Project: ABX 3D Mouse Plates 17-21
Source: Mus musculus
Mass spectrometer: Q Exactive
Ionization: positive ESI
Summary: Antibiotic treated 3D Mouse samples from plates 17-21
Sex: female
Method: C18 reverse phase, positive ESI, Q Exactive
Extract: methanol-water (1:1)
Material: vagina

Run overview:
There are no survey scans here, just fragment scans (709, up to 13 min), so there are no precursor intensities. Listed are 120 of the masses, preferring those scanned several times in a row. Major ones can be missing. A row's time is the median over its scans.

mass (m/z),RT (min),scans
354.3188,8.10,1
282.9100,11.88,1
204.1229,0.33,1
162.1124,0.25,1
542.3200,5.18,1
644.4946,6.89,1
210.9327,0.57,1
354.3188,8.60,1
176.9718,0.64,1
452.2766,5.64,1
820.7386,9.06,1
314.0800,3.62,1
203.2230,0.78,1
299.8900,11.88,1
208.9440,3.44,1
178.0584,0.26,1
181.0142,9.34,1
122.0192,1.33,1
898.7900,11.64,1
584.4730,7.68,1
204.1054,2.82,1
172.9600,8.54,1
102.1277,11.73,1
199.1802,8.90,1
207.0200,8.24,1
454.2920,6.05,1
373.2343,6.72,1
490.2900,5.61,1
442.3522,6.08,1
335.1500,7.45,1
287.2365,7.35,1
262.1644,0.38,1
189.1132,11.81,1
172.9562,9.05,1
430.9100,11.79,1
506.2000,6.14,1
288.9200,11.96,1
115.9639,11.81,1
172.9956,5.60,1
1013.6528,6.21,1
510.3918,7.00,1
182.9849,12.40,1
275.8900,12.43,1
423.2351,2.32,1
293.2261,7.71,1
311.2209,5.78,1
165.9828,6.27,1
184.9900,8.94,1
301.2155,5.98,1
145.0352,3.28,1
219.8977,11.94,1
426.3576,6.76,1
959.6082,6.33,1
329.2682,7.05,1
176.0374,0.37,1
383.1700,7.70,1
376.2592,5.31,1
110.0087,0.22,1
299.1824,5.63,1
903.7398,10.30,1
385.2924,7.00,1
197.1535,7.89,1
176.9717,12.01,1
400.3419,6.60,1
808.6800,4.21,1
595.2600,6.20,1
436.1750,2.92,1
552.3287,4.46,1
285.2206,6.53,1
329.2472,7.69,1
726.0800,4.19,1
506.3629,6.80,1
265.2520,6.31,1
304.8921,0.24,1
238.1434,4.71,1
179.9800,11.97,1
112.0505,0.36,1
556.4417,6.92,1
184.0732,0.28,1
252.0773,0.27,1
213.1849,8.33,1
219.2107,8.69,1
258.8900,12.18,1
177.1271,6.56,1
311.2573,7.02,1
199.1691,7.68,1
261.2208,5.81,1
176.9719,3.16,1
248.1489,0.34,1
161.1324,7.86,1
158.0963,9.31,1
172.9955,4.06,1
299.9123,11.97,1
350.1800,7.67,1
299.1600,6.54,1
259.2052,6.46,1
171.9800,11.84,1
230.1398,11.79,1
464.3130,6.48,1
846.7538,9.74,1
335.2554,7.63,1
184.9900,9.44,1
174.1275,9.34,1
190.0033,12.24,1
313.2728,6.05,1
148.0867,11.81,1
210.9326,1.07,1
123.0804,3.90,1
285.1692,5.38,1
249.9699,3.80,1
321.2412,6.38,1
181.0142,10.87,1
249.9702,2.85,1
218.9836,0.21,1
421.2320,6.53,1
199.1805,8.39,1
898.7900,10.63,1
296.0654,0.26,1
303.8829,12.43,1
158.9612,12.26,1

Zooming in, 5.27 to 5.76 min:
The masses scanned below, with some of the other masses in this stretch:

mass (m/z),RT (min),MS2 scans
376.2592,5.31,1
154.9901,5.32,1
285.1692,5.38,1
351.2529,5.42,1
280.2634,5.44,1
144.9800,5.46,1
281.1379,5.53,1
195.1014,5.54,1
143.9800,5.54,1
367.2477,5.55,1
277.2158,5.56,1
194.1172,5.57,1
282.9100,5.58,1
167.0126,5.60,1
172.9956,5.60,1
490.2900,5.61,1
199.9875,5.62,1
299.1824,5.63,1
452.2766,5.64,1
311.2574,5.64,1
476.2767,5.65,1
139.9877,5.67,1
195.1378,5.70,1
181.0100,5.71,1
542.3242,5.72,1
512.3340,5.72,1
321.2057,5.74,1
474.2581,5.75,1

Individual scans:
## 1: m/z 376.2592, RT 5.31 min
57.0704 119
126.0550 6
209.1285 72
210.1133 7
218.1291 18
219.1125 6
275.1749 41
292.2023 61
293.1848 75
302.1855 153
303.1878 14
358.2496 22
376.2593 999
[M+H]+ of C21H33N3O3, probably CC(C)(C)C(=O)Nc1cc(NC(=O)C(C)(C)C)cc(NC(=O)C(C)(C)C)c1. Confidence 0.76. Likely class: Benzene and substituted derivatives.
Peaks: m/z 57.0704 C4H9+ (piece *C(C)(C)C); m/z 209.1285 C11H17N2O2+; m/z 210.1133 C11H16NO3+; m/z 218.1291 C12H16N3O+; m/z 275.1749 C16H23N2O2+ (piece *c1cc(NC(=O)C(C)(C)C)cc(NC(=O)C(C)(C)C)c1); m/z 292.2023 C16H26N3O2+ (piece *Nc1cc(NC(=O)C(C)(C)C)cc(NC(=O)C(C)(C)C)c1); m/z 293.1848 C16H25N2O3+ (C5H9N lost); m/z 302.1855 C17H24N3O2+ (C4H10O lost); m/z 358.2496 C21H32N3O2+ (H2O lost); m/z 376.2593 C21H34N3O3+ precursor
Candidates for C21H33N3O3 [M+H]+, with the chance of each: CC(C)(C)C(=O)Nc1cc(NC(=O)C(C)(C)C)cc(NC(=O)C(C)(C)C)c1 0.76; something else 0.24

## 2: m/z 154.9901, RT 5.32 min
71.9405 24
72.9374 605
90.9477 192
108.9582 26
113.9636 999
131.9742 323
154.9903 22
Likely inorganic or metal-containing ion. Confidence 0.80.

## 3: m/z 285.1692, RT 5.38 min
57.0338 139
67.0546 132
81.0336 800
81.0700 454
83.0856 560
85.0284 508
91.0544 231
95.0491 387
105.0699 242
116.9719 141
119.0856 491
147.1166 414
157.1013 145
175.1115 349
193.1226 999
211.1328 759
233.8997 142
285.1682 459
C15H25O5+; most likely C15H24O5 as [M+H]+. No structure assigned. Confidence 0.72. Likely class: Fatty Acyls.
Peaks: m/z 57.0338 C3H5O+; m/z 67.0546 C5H7+; m/z 81.0336 C5H5O+; m/z 81.0700 C6H9+; m/z 83.0856 C6H11+; m/z 85.0284 C4H5O2+; m/z 91.0544 C7H7+; m/z 95.0491 C6H7O+; m/z 105.0699 C8H9+; m/z 119.0856 C9H11+; m/z 147.1166 C11H15+; m/z 157.1013 C12H13+; m/z 175.1115 C12H15O+; m/z 193.1226 C12H17O2+ (C3H8O3 lost); m/z 211.1328 C12H19O3+ (C3H6O2 lost); m/z 285.1682 C15H25O5+ precursor
Candidates for C15H24O5 [M+H]+, with the chance of each: O=C(CCCCCCCc1ccco1)OCC(O)CO (in silico) 0.11; CCC=CCC1C(=O)CCC1CC(=O)OCC(O)CO 0.10; something else 0.79

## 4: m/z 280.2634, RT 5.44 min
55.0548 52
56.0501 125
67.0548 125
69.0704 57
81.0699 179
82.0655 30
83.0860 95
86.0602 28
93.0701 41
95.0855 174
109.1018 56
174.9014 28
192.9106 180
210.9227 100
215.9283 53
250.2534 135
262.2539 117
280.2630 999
The ion is C18H34NO+. Confidence 0.98.
Peaks: m/z 55.0548 C4H7+; m/z 56.0501 C3H6N+; m/z 67.0548 C5H7+; m/z 69.0704 C5H9+; m/z 81.0699 C6H9+; m/z 82.0655 C5H8N+; m/z 83.0860 C6H11+; m/z 86.0602 C4H8NO+; m/z 93.0701 C7H9+; m/z 95.0855 C7H11+; m/z 109.1018 C8H13+; m/z 250.2534 C17H32N+ (CH2O lost); m/z 280.2630 C18H34NO+ precursor

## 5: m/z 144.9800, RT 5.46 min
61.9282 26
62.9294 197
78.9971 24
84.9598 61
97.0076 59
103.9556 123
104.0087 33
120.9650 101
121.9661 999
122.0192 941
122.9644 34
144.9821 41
Likely inorganic or metal-containing ion. Confidence 0.80.

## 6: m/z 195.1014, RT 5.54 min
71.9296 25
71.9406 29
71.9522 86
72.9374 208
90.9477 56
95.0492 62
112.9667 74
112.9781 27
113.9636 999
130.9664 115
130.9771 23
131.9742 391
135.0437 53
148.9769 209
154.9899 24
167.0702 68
C11H15O3+; most likely C11H14O3 as [M+H]+. No structure assigned. Some main peaks are unassigned, so the spectrum may be mixed.

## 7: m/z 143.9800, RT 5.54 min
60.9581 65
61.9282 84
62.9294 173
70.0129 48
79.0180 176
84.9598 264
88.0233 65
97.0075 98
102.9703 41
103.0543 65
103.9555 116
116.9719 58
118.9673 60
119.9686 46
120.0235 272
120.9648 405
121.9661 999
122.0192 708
Likely inorganic or metal-containing ion. Confidence 0.80.

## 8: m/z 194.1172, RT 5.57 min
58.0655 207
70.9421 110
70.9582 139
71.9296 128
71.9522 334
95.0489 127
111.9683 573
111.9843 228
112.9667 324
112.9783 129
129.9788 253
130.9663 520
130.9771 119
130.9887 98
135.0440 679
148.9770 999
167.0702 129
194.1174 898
The ion is C11H16NO2+. Some main peaks are unassigned, so the spectrum may be mixed.

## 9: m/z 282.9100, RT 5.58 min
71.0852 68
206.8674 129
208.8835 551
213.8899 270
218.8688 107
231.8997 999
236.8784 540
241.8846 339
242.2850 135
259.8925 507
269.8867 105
Likely inorganic or metal-containing ion. Confidence 0.80.

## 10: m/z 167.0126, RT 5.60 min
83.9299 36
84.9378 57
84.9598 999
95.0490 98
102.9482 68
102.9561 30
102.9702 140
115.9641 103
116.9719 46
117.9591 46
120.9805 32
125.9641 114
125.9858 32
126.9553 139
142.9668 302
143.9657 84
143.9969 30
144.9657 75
Likely inorganic or metal-containing ion. Confidence 0.80.

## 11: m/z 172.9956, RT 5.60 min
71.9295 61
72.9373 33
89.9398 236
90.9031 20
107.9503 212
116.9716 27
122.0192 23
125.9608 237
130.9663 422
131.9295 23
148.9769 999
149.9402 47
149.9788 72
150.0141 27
Likely inorganic or metal-containing ion. Confidence 0.80.

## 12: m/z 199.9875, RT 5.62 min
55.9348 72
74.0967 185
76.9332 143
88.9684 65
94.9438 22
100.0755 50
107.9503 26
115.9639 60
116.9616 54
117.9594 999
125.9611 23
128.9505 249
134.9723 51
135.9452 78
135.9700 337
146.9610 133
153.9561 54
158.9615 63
Likely inorganic or metal-containing ion. Confidence 0.80.

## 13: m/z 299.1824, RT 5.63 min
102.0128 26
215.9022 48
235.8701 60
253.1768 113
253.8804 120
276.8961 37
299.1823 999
Likely inorganic or metal-containing ion. This scan alone may not settle the call. Confidence 0.78.

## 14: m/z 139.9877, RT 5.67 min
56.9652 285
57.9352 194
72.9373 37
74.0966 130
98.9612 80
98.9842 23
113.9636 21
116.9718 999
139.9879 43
Likely inorganic or metal-containing ion. Confidence 0.80.

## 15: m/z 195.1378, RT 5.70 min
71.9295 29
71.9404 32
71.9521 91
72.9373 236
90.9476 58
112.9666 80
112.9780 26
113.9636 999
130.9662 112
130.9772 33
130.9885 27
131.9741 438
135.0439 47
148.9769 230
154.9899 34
C12H19O2+; most likely C12H18O2 as [M+H]+. No structure assigned. Some main peaks are unassigned, so the spectrum may be mixed.

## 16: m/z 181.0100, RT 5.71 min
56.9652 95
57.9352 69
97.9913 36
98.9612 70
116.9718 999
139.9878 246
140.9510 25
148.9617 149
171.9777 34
Likely inorganic or metal-containing ion. Confidence 0.80.

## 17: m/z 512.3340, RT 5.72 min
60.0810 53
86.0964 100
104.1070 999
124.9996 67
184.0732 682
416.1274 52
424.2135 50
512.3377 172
Tentatively the lipid LPC 16:0;O (C24H50NO8P, [M+H]+). Confidence 0.99.
Peaks: m/z 60.0810 C3H10N+; m/z 86.0964 C5H12N+; m/z 104.1070 C5H14NO+; m/z 124.9996 C2H6O4P+; m/z 184.0732 C5H15NO4P+; m/z 512.3377 C24H51NO8P+ precursor

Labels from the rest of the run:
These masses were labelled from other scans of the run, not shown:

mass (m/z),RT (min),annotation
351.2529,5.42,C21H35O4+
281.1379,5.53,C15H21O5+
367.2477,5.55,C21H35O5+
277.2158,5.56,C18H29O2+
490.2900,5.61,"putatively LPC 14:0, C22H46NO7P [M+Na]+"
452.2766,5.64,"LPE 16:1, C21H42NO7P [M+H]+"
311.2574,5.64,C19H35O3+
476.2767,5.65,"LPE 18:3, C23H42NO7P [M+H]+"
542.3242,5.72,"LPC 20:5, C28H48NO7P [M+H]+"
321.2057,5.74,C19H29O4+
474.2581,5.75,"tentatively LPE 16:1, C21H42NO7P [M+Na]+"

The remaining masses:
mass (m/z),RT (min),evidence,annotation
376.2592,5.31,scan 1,"likely CC(C)(C)C(=O)Nc1cc(NC(=O)C(C)(C)C)cc(NC(=O)C(C)(C)C)c1, C21H33N3O3 [M+H]+, usually a lab contaminant"
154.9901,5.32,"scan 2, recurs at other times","probably an inorganic or metal-containing ion (perhaps background, or a peak's tail)"
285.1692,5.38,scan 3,probably C15H24O5 [M+H]+
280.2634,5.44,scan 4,C18H34NO+
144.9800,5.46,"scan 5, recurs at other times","probably an inorganic or metal-containing ion (perhaps background, or a peak's tail)"
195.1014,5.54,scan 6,probably C11H14O3 [M+H]+ (the spectrum may be mixed)
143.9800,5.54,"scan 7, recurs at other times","probably an inorganic or metal-containing ion (perhaps background, or a peak's tail)"
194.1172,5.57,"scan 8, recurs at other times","probably C11H16NO2+ (the spectrum may be mixed) (perhaps background, or a peak's tail)"
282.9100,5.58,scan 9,probably an inorganic or metal-containing ion
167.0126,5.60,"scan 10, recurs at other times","probably an inorganic or metal-containing ion (perhaps background, or a peak's tail)"
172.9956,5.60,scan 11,probably an inorganic or metal-containing ion
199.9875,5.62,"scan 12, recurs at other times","probably an inorganic or metal-containing ion (perhaps background, or a peak's tail)"
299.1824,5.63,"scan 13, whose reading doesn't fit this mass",unknown
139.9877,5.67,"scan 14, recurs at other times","probably an inorganic or metal-containing ion (perhaps background, or a peak's tail)"
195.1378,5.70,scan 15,probably C12H18O2 [M+H]+ (the spectrum may be mixed)
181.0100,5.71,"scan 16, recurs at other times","probably an inorganic or metal-containing ion (perhaps background, or a peak's tail)"
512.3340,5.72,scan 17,"tentatively LPC 16:0;O, C24H50NO8P [M+H]+"